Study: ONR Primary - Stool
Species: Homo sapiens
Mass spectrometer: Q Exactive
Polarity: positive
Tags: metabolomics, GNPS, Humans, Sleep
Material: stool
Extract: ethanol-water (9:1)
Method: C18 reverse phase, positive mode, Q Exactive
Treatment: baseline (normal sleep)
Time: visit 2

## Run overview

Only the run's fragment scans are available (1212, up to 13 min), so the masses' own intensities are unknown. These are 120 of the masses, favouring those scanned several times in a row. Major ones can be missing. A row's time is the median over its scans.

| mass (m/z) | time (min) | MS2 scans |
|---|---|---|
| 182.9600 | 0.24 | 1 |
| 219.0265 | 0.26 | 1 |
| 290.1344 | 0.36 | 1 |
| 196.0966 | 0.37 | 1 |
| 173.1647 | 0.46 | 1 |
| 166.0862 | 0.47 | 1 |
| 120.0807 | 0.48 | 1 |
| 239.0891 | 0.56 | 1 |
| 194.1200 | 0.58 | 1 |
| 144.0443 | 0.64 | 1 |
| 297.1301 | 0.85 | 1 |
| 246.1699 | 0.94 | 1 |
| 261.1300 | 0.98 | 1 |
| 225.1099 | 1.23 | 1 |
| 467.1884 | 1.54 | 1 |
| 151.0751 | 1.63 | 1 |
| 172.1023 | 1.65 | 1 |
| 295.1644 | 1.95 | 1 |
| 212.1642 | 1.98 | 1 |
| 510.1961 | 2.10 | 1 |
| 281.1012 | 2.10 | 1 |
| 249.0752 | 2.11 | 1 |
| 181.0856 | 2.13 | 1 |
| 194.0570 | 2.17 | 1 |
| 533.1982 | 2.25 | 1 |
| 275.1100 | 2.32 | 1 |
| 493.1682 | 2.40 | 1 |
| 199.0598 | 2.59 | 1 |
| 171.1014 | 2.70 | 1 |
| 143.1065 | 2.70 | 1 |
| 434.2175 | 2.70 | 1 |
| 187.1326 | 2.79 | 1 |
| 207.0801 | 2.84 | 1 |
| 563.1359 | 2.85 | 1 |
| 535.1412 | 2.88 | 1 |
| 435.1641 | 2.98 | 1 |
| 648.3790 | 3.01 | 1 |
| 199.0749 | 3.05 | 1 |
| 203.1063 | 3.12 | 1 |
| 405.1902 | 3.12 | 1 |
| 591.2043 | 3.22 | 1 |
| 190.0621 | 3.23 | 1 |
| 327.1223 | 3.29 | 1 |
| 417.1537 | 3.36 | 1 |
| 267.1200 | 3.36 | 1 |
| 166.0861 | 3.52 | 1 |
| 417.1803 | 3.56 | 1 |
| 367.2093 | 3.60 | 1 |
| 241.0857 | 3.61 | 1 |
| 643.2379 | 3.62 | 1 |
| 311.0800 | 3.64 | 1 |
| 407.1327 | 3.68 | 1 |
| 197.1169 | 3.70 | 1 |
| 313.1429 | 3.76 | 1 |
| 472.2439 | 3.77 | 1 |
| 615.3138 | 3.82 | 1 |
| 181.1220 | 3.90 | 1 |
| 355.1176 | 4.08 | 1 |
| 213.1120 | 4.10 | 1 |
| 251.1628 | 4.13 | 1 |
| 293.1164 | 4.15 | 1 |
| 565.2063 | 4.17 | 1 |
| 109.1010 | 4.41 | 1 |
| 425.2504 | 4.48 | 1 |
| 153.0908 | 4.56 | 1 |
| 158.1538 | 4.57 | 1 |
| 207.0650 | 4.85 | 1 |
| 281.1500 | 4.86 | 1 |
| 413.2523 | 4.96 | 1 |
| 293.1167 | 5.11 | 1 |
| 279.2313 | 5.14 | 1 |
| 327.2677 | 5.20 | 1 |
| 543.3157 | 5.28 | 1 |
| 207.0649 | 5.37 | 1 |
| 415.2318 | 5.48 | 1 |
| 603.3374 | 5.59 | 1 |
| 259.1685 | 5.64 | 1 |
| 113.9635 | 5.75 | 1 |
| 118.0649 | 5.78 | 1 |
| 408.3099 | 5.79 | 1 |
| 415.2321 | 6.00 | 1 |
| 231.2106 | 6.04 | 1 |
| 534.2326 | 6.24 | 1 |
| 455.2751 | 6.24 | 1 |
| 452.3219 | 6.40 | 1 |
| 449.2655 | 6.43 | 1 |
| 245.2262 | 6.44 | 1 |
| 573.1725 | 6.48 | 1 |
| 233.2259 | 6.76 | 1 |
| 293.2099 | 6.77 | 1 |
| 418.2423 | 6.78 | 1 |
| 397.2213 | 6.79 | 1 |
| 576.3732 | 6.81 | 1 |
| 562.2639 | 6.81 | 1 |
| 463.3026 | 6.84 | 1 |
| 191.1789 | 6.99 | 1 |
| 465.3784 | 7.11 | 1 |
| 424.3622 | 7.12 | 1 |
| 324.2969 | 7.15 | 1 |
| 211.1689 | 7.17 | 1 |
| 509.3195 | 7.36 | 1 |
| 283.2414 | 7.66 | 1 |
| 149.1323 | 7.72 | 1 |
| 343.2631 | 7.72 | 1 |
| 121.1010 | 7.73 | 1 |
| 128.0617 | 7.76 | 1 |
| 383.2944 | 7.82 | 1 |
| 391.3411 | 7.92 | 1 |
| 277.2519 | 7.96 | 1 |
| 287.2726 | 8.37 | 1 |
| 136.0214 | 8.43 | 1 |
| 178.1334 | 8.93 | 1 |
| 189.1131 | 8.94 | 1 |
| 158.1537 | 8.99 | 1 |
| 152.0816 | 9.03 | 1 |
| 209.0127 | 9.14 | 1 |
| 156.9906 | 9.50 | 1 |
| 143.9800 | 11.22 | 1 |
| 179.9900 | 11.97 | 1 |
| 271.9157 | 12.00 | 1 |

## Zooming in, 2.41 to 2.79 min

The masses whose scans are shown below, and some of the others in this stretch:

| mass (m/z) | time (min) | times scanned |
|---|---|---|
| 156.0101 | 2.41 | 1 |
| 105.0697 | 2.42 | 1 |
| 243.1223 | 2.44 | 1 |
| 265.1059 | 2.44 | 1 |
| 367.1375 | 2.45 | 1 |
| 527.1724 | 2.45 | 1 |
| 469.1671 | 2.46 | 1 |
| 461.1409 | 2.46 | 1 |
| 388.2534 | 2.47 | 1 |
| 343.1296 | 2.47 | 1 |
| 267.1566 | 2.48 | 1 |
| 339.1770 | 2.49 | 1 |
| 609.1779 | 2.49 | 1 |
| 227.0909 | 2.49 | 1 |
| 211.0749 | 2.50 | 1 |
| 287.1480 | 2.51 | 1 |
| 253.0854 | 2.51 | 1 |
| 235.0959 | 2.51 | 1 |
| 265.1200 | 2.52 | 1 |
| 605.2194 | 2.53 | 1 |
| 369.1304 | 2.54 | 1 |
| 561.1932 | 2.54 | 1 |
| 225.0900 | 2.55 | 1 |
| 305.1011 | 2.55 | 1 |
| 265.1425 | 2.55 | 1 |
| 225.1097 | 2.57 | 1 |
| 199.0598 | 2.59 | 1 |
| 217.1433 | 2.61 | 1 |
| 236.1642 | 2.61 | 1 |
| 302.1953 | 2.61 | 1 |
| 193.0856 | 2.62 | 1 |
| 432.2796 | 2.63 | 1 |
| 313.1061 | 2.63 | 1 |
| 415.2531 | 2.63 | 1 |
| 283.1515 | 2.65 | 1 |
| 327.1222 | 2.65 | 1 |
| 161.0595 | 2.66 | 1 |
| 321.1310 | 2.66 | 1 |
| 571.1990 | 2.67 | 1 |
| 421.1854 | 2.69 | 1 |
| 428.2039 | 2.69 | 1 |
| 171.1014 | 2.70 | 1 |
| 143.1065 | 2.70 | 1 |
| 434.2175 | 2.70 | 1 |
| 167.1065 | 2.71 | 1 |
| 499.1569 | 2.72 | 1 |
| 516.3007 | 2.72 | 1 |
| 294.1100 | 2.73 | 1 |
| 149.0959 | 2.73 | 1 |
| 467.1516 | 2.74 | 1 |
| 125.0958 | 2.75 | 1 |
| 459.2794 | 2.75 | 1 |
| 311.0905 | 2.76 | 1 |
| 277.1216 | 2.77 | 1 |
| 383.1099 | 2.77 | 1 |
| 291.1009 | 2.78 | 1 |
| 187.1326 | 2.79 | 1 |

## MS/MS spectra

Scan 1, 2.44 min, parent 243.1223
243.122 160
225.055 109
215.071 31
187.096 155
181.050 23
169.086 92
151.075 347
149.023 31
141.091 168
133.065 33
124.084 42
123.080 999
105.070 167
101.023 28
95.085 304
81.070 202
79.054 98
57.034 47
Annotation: Composition C12H19O5+; not identified further.
Peak assignments:
m/z 57.034 C3H5O+ (loss of C9H14O4)
m/z 79.054 C6H7+ (loss of C6H12O5)
m/z 81.070 C6H9+ (loss of C6H10O5)
m/z 95.085 C7H11+ (loss of C5H8O5)
m/z 105.070 C8H9+ (loss of C4H10O5)
m/z 123.080 C8H11O+ (loss of C4H8O4)
m/z 141.091 C8H13O2+ (loss of C4H6O3)
m/z 151.075 C9H11O2+ (loss of C3H8O3)
m/z 169.086 C9H13O3+ (loss of C3H6O2)
m/z 187.096 C9H15O4+ (loss of C3H4O)
m/z 243.122 C12H19O5+ precursor

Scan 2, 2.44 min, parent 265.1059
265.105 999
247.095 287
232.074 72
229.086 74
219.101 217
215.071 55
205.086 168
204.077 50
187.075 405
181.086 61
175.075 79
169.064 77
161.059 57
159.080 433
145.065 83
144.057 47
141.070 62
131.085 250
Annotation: Composition C14H17O5+; not identified further.
Peak assignments:
m/z 131.085 C10H11+ (loss of C4H6O5)
m/z 141.070 C11H9+ (loss of C3H8O5)
m/z 144.057 C10H8O+•
m/z 145.065 C10H9O+ (loss of C4H8O4)
m/z 159.080 C11H11O+ (loss of C3H6O4)
m/z 169.064 C12H9O+
m/z 175.075 C11H11O2+ (loss of C3H6O3)
m/z 181.086 C10H13O3+ (loss of C4H4O2)
m/z 187.075 C12H11O2+ (loss of C2H6O3)
m/z 204.077 C12H12O3+•
m/z 205.086 C12H13O3+ (loss of C2H4O2)
m/z 215.071 C13H11O3+
m/z 219.101 C13H15O3+ (loss of CH2O2)
m/z 229.086 C14H13O3+ (loss of 2 H2O)
m/z 232.074 C13H12O4+•
m/z 247.095 C14H15O4+ (loss of H2O)
m/z 265.105 C14H17O5+ precursor

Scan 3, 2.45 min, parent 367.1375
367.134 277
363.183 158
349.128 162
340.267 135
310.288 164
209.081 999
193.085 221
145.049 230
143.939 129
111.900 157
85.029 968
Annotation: Ion C18H23O8+; neutral C18H22O8, RDBE 8; structure open.
Peak assignments:
m/z 85.029 C4H5O2+
m/z 145.049 C6H9O4+
m/z 193.085 C11H13O3+ (loss of C7H10O5)
m/z 209.081 C11H13O4+ (loss of C7H10O4)
m/z 349.128 C18H21O7+ (loss of H2O)

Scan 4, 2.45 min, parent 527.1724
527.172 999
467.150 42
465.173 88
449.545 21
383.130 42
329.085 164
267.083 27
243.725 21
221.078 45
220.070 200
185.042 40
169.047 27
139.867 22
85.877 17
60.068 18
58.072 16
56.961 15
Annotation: Ion C22H32NaO13+, likely [M+Na]+ of C22H32O13; structure open.
Structure candidates for C22H32O13 [M+Na]+, most likely first:
COc1cc(CCO)cc(OC)c1OC1OC(COC(=O)CC(C)(O)CC(=O)O)C(O)C(O)C1O (in silico) (0.10)
COc1cc(CC(O)CO)ccc1OC1OC(COC(=O)CC(C)(O)CC(=O)O)C(O)C(O)C1O (in silico) (0.04)
none of these (0.86)
Peak assignments:
m/z 169.047 C6H10NaO4+
m/z 185.042 C6H10NaO5+
m/z 220.070 C10H13NaO4+•
m/z 221.078 C10H14NaO4+
m/z 267.083 C11H16NaO6+
m/z 329.085 C12H18NaO9+ (loss of C10H14O4)
m/z 383.130 C16H24NaO9+ (loss of C6H8O4)
m/z 465.173 C21H30NaO10+ (loss of CH2O3)
m/z 527.172 C22H32NaO13+ precursor

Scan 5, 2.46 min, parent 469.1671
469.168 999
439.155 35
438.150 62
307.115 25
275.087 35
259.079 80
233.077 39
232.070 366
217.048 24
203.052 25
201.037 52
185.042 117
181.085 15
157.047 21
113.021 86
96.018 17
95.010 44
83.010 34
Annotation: Tentatively COc1cc(C=CCO)cc(OC)c1OC(CO)COC1OC(CO)C(O)C(O)C1O or a related isomer (C20H30O11, [M+Na]+). Likely class: Organooxygen compounds.
Peak assignments:
m/z 83.010 C2H4NaO2+
m/z 95.010 C3H4NaO2+
m/z 113.021 C3H6NaO3+
m/z 157.047 C5H10NaO4+
m/z 181.085 C10H13O3+
m/z 185.042 C6H10NaO5+
m/z 201.037 C6H10NaO6+
m/z 203.052 C6H12NaO6+
m/z 217.048 C10H10NaO4+
m/z 232.070 C11H13NaO4+•
m/z 259.079 C9H16NaO7+
m/z 307.115 C14H20NaO6+ (loss of C6H10O5)
m/z 438.150 C19H27NaO10+•
m/z 469.168 C20H30NaO11+ precursor

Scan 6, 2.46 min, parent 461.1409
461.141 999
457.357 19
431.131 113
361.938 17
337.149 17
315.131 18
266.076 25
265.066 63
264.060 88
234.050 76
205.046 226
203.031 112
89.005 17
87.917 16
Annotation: Ion C21H26NaO10+, likely [M+Na]+ of C21H26O10; structure open.
Structure candidates for C21H26O10 [M+Na]+, most likely first:
COc1cc(C(O)C(CO)Oc2c(OC)cc(C(=O)C(O)CO)cc2OC)ccc1O (in silico) (0.16)
none of these (0.84)
Peak assignments:
m/z 203.031 C9H8NaO4+
m/z 205.046 C9H10NaO4+
m/z 234.050 C10H11NaO5+•
m/z 264.060 C11H13NaO6+•
m/z 266.076 C11H15NaO6+•
m/z 431.131 C20H24NaO9+ (loss of CH2O)
m/z 461.141 C21H26NaO10+ precursor

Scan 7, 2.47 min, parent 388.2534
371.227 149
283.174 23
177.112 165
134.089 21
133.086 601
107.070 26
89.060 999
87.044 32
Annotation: Best structure, with high confidence: Octaethylene glycol, OCCOCCOCCOCCOCCOCCOCCOCCO (C16H34O9, [M+NH4]+).
Structure candidates for C16H34O9 [M+NH4]+, most likely first:
Octaethylene glycol, OCCOCCOCCOCCOCCOCCOCCOCCO (0.90)
none of these (0.10)
Peak assignments:
m/z 89.060 C4H9O2+ (*CCOCCO)
m/z 133.086 C6H13O3+ (*CCOCCOCCO)
m/z 177.112 C8H17O4+ (*CCOCCOCCOCCO)
m/z 371.227 C16H35O9+ (loss of NH3)

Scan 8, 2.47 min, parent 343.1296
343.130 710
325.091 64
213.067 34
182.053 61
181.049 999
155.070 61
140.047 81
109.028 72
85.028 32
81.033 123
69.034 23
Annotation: By mass alone: 155.070 C8H11O3+, 109.028 C6H5O2+, 81.033 C5H5O+. Candidate ion formulas, none certain: C16H24O6P+, score 0.49. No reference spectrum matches.

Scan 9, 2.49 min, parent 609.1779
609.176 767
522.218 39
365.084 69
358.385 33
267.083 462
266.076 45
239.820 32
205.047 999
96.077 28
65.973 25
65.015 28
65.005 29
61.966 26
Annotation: Ion C26H34NaO15+, likely [M+Na]+ of C26H34O15; structure open.
Structure candidates for C26H34O15 [M+Na]+, most likely first:
COc1cc(C(=O)OCC2OC(OC(CO)C(O)c3cc(OC)c(O)c(OC)c3)C(O)C(O)C2O)cc(OC)c1O (0.22)
COc1cc(C(=O)OCC2OC(Oc3c(OC)cc(C(O)C(O)CO)cc3OC)C(O)C(O)C2O)cc(OC)c1O (in silico) (0.15)
none of these (0.63)
Peak assignments:
m/z 205.047 C9H10NaO4+
m/z 267.083 C11H16NaO6+
m/z 365.084 C15H18NaO9+
m/z 609.176 C26H34NaO15+ precursor

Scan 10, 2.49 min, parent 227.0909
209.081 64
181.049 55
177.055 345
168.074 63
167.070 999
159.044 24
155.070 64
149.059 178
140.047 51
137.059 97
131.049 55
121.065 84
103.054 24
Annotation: Ion C11H15O5+, likely [M+H]+ of C11H14O5; structure open.
Peak assignments:
m/z 121.065 C8H9O+ (loss of C3H6O4)
m/z 131.049 C9H7O+
m/z 137.059 C8H9O2+ (loss of C3H6O3)
m/z 149.059 C9H9O2+ (loss of C2H6O3)
m/z 155.070 C8H11O3+ (loss of C3H4O2)
m/z 167.070 C9H11O3+ (loss of C2H4O2)
m/z 177.055 C10H9O3+
m/z 181.049 C9H9O4+ (loss of C2H6O)
m/z 209.081 C11H13O4+ (loss of H2O)

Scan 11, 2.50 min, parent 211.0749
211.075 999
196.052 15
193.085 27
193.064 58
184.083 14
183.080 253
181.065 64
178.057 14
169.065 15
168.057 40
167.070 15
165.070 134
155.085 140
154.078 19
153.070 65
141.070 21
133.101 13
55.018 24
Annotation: Composition C14H11O2+; not identified further.
Peak assignments:
m/z 55.018 C3H3O+ (loss of C11H8O)
m/z 141.070 C11H9+ (loss of C3H2O2)
m/z 153.070 C12H9+ (loss of C2H2O2)
m/z 155.085 C12H11+ (loss of C2O2)
m/z 165.070 C13H9+ (loss of CH2O2)
m/z 168.057 C12H8O+•
m/z 169.065 C12H9O+ (loss of C2H2O)
m/z 181.065 C13H9O+ (loss of CH2O)
m/z 183.080 C13H11O+ (loss of CO)
m/z 193.064 C14H9O+ (loss of H2O)
m/z 211.075 C14H11O2+ precursor

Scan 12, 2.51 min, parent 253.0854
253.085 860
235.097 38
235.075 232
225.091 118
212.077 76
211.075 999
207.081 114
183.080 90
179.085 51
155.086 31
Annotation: Composition C16H13O3+; not identified further.
Peak assignments:
m/z 179.085 C14H11+ (loss of C2H2O3)
m/z 183.080 C13H11O+ (loss of C3H2O2)
m/z 207.081 C15H11O+ (loss of CH2O2)
m/z 211.075 C14H11O2+ (loss of C2H2O)
m/z 225.091 C15H13O2+ (loss of CO)
m/z 235.075 C16H11O2+ (loss of H2O)
m/z 253.085 C16H13O3+ precursor

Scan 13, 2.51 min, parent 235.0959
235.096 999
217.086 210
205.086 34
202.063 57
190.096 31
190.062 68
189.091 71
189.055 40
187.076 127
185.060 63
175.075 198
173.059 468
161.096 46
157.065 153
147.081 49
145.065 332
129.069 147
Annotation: Composition C13H15O4+; not identified further.
Peak assignments:
m/z 129.069 C10H9+ (loss of C3H6O4)
m/z 145.065 C10H9O+ (loss of C3H6O3)
m/z 147.081 C10H11O+ (loss of C3H4O3)
m/z 157.065 C11H9O+ (loss of C2H6O3)
m/z 161.096 C11H13O+ (loss of C2H2O3)
m/z 173.059 C11H9O2+ (loss of C2H6O2)
m/z 175.075 C11H11O2+ (loss of C2H4O2)
m/z 185.060 C12H9O2+
m/z 187.076 C12H11O2+ (loss of CH4O2)
m/z 189.055 C11H9O3+ (loss of C2H6O)
m/z 189.091 C12H13O2+ (loss of CH2O2)
m/z 190.062 C11H10O3+•
m/z 202.063 C12H10O3+•
m/z 205.086 C12H13O3+ (loss of CH2O)
m/z 217.086 C13H13O3+ (loss of H2O)
m/z 235.096 C13H15O4+ precursor

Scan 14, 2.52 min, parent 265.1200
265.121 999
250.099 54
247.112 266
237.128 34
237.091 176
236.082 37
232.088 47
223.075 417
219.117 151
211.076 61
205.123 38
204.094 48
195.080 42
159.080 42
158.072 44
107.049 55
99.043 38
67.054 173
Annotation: By mass alone: 107.049 C7H7O+, 99.043 C5H7O2+, 67.054 C5H7+. No formula scored well. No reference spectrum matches.

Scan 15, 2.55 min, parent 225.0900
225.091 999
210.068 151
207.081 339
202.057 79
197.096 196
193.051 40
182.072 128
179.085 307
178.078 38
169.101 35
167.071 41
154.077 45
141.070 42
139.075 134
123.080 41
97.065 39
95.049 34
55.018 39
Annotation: Composition C15H13O2+; not identified further.
Peak assignments:
m/z 55.018 C3H3O+ (loss of C12H10O)
m/z 95.049 C6H7O+ (loss of C9H6O)
m/z 141.070 C11H9+ (loss of C4H4O2)
m/z 154.077 C12H10+•
m/z 169.101 C13H13+ (loss of C2O2)
m/z 178.078 C14H10+•
m/z 179.085 C14H11+ (loss of CH2O2)
m/z 182.072 C13H10O+•
m/z 197.096 C14H13O+ (loss of CO)
m/z 207.081 C15H11O+ (loss of H2O)
m/z 210.068 C14H10O2+•
m/z 225.091 C15H13O2+ precursor

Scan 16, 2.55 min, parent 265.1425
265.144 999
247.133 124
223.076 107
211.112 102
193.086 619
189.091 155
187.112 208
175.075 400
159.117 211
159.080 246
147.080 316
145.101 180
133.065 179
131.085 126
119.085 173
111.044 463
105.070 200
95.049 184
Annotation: Composition C15H21O4+; not identified further.
Peak assignments:
m/z 95.049 C6H7O+ (loss of C9H14O3)
m/z 105.070 C8H9+ (loss of C7H12O4)
m/z 111.044 C6H7O2+ (loss of C9H14O2)
m/z 119.085 C9H11+ (loss of C6H10O4)
m/z 131.085 C10H11+ (loss of C5H10O4)
m/z 133.065 C9H9O+ (loss of C6H12O3)
m/z 145.101 C11H13+ (loss of C4H8O4)
m/z 147.080 C10H11O+ (loss of C5H10O3)
m/z 159.080 C11H11O+ (loss of C4H10O3)
m/z 159.117 C12H15+ (loss of C3H6O4)
m/z 175.075 C11H11O2+ (loss of C4H10O2)
m/z 187.112 C13H15O+ (loss of C2H6O3)
m/z 189.091 C12H13O2+ (loss of C3H8O2)
m/z 193.086 C11H13O3+ (loss of C4H8O)
m/z 211.112 C15H15O+ (loss of 3 H2O)
m/z 247.133 C15H19O3+ (loss of H2O)
m/z 265.144 C15H21O4+ precursor

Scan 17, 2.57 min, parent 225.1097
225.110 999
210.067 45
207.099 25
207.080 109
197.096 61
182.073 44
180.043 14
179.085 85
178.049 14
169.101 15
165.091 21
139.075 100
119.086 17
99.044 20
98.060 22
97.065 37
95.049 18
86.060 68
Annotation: Best ion formula, uncertain: C10H18NaO4+. The call may need more than this one scan.

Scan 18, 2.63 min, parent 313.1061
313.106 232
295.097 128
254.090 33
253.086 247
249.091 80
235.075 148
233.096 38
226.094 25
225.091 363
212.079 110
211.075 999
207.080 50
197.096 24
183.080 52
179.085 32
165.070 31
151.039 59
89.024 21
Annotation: Composition C18H17O5+; not identified further.
Peak assignments:
m/z 151.039 C8H7O3+ (loss of C10H10O2)
m/z 183.080 C13H11O+ (loss of C5H6O4)
m/z 207.080 C15H11O+ (loss of C3H6O4)
m/z 211.075 C14H11O2+ (loss of C4H6O3)
m/z 225.091 C15H13O2+ (loss of C3H4O3)
m/z 235.075 C16H11O2+ (loss of C2H6O3)
m/z 249.091 C17H13O2+ (loss of CH2O2 + H2O)
m/z 253.086 C16H13O3+ (loss of C2H4O2)
m/z 295.097 C18H15O4+ (loss of H2O)
m/z 313.106 C18H17O5+ precursor

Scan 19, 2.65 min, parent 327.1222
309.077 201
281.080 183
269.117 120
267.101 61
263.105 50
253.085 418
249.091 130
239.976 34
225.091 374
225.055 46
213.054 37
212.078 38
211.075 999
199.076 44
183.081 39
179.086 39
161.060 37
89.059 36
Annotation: Composition C19H19O5+; not identified further.
Peak assignments:
m/z 199.076 C13H11O2+ (loss of C6H8O3)
m/z 211.075 C14H11O2+ (loss of C5H8O3)
m/z 225.055 C14H9O3+ (loss of C5H10O2)
m/z 225.091 C15H13O2+ (loss of C4H6O3)
m/z 249.091 C17H13O2+ (loss of C2H6O3)
m/z 253.085 C16H13O3+ (loss of C3H6O2)
m/z 267.101 C17H15O3+ (loss of C2H4O2)
m/z 269.117 C17H17O3+ (loss of C2H2O2)
m/z 281.080 C17H13O4+ (loss of C2H6O)

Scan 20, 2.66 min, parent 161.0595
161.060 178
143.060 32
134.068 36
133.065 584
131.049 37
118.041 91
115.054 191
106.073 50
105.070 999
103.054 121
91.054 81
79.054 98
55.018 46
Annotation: Composition C10H9O2+; not identified further.
Peak assignments:
m/z 55.018 C3H3O+ (loss of C7H6O)
m/z 79.054 C6H7+ (loss of C4H2O2)
m/z 91.054 C7H7+ (loss of C3H2O2)
m/z 103.054 C8H7+ (loss of C2H2O2)
m/z 105.070 C8H9+ (loss of C2O2)
m/z 115.054 C9H7+ (loss of CH2O2)
m/z 133.065 C9H9O+ (loss of CO)
m/z 161.060 C10H9O2+ precursor

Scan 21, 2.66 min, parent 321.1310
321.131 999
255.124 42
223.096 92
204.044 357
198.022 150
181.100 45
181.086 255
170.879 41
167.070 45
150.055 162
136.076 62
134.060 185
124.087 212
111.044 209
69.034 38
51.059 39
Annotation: Best ion formula, uncertain: C15H22NaO6+. This scan alone may not settle the call.

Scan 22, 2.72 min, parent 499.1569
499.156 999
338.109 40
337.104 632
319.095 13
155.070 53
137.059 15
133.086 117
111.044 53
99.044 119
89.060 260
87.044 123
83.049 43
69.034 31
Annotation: Best ion formula, uncertain: C24H28NaO10+.
Peak assignments:
m/z 69.034 C4H5O+
m/z 83.049 C5H7O+
m/z 87.044 C4H7O2+
m/z 89.060 C4H9O2+
m/z 99.044 C5H7O2+
m/z 111.044 C6H7O2+
m/z 133.086 C6H13O3+
m/z 155.070 C8H11O3+
m/z 337.104 C18H18NaO5+ (loss of C6H10O5)
m/z 499.156 C24H28NaO10+ precursor

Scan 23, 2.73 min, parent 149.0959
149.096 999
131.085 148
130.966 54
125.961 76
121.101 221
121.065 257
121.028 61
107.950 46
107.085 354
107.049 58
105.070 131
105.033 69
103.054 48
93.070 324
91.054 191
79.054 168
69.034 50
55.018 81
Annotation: Composition C10H13O+; not identified further.
Peak assignments:
m/z 55.018 C3H3O+ (loss of C7H10)
m/z 69.034 C4H5O+ (loss of C6H8)
m/z 79.054 C6H7+ (loss of C4H6O)
m/z 91.054 C7H7+ (loss of C3H6O)
m/z 93.070 C7H9+ (loss of C3H4O)
m/z 103.054 C8H7+ (loss of C2H6O)
m/z 105.033 C7H5O+ (loss of C3H8)
m/z 105.070 C8H9+ (loss of C2H4O)
m/z 107.049 C7H7O+ (loss of C3H6)
m/z 107.085 C8H11+ (loss of C2H2O)
m/z 121.065 C8H9O+ (loss of C2H4)
m/z 121.101 C9H13+ (loss of CO)
m/z 131.085 C10H11+ (loss of H2O)
m/z 149.096 C10H13O+ precursor

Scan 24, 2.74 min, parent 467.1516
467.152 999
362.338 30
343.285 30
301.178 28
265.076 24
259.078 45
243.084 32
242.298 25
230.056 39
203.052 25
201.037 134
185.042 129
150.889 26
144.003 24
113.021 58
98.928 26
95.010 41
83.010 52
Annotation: Ion C20H28NaO11+, likely [M+Na]+ of C20H28O11; structure open.
Structure candidates for C20H28O11 [M+Na]+, most likely first:
COC(=O)C=Cc1ccc(OC(CO)COC2OC(CO)C(O)C(O)C2O)c(OC)c1 (in silico) (0.11)
none of these (0.89)
Peak assignments:
m/z 83.010 C2H4NaO2+
m/z 95.010 C3H4NaO2+
m/z 113.021 C3H6NaO3+
m/z 185.042 C6H10NaO5+
m/z 201.037 C6H10NaO6+
m/z 203.052 C6H12NaO6+
m/z 243.084 C9H16NaO6+
m/z 259.078 C9H16NaO7+
m/z 301.178 C17H26NaO3+ (loss of C3H2O8)
m/z 467.152 C20H28NaO11+ precursor

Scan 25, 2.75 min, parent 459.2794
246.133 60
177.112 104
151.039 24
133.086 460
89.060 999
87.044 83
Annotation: Best structure, with high confidence: decaethylene glycol, OCCOCCOCCOCCOCCOCCOCCOCCOCCOCCO (C20H42O11, [M+H]+). Likely class: Organooxygen compounds.
Structure candidates for C20H42O11 [M+H]+, most likely first:
decaethylene glycol, OCCOCCOCCOCCOCCOCCOCCOCCOCCOCCO (0.91)
none of these (0.09)
Peak assignments:
m/z 87.044 C4H7O2+
m/z 89.060 C4H9O2+ (*CCOCCO)
m/z 133.086 C6H13O3+ (*CCOCCOCCO)
m/z 177.112 C8H17O4+ (*CCOCCOCCOCCO)

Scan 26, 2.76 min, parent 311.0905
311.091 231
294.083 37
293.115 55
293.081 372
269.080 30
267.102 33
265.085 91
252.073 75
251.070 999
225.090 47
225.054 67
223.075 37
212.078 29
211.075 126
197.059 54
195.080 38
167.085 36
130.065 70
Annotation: Composition C18H15O5+; not identified further.
Peak assignments:
m/z 197.059 C13H9O2+ (loss of C5H6O3)
m/z 211.075 C14H11O2+ (loss of C4H4O3)
m/z 225.054 C14H9O3+ (loss of C4H6O2)
m/z 225.090 C15H13O2+ (loss of C3H2O3)
m/z 251.070 C16H11O3+ (loss of C2H4O2)
m/z 265.085 C17H13O3+ (loss of CH2O2)
m/z 293.081 C18H13O4+ (loss of H2O)
m/z 311.091 C18H15O5+ precursor

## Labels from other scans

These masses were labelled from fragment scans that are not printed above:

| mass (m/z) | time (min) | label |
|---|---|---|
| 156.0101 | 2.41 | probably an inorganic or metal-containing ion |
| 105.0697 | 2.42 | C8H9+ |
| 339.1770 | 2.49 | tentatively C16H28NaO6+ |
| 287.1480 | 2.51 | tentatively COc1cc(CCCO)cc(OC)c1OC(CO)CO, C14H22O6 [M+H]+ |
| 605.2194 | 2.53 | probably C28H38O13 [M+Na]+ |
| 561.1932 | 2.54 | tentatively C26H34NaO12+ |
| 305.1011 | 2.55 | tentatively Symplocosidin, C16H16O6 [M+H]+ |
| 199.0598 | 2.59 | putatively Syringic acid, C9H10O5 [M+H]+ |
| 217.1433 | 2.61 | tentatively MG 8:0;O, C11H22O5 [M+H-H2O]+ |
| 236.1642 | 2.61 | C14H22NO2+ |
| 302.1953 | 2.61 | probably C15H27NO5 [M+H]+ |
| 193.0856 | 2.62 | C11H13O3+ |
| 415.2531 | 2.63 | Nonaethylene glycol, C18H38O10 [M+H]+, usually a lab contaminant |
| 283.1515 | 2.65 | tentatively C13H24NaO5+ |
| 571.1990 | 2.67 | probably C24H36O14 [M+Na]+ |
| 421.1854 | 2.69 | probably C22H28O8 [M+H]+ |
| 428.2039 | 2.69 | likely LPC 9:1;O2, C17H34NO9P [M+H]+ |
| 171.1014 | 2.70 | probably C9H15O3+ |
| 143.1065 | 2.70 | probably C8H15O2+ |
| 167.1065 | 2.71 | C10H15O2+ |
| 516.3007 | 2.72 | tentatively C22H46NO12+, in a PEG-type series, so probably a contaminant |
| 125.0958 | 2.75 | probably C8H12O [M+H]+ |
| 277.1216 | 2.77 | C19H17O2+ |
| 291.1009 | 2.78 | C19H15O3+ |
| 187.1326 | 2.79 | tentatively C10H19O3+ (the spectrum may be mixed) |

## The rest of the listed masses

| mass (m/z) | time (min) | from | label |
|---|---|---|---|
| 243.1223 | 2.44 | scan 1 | C12H19O5+ |
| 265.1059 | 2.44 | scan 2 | C14H17O5+ |
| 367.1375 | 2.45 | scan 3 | C18H23O8+ |
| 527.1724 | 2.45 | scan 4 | probably C22H32O13 [M+Na]+ |
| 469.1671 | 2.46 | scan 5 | tentatively COc1cc(C=CCO)cc(OC)c1OC(CO)COC1OC(CO)C(O)C(O)C1O or an isomer, C20H30O11 [M+Na]+ |
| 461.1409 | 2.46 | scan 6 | probably C21H26O10 [M+Na]+ |
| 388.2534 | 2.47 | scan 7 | Octaethylene glycol, C16H34O9 [M+NH4]+, usually a lab contaminant |
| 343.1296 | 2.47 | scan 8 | unlabelled |
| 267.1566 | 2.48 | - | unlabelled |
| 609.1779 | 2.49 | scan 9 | probably C26H34O15 [M+Na]+ |
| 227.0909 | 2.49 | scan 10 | probably C11H14O5 [M+H]+ |
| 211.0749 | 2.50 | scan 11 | C14H11O2+ |
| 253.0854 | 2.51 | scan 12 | C16H13O3+ |
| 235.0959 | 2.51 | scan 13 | C13H15O4+ |
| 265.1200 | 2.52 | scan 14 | unlabelled |
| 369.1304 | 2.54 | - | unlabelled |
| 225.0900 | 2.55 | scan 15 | C15H13O2+ |
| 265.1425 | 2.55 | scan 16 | C15H21O4+ |
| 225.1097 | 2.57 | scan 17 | tentatively C10H18NaO4+ |
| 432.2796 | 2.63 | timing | probably [M+NH4]+ of the molecule that gives 415.2531 (Nonaethylene glycol), usually a lab contaminant |
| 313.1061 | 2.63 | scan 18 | C18H17O5+ |
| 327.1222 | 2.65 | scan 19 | C19H19O5+ |
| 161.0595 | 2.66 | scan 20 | C10H9O2+ |
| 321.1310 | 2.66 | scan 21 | tentatively C15H22NaO6+ |
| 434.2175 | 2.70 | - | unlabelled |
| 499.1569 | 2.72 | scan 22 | tentatively C24H28NaO10+ |
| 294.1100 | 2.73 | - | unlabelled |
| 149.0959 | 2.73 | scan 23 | C10H13O+ |
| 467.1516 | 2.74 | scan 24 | probably C20H28O11 [M+Na]+ |
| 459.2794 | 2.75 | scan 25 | decaethylene glycol, C20H42O11 [M+H]+, usually a lab contaminant |
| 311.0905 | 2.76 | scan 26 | C18H15O5+ |
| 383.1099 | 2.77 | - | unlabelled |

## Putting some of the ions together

- At 2.63 min, 2 masses probably come from one molecule, Nonaethylene glycol (C18H38O10), usually a lab contaminant: 415.2531 [M+H]+ and 432.2796 [M+NH4]+.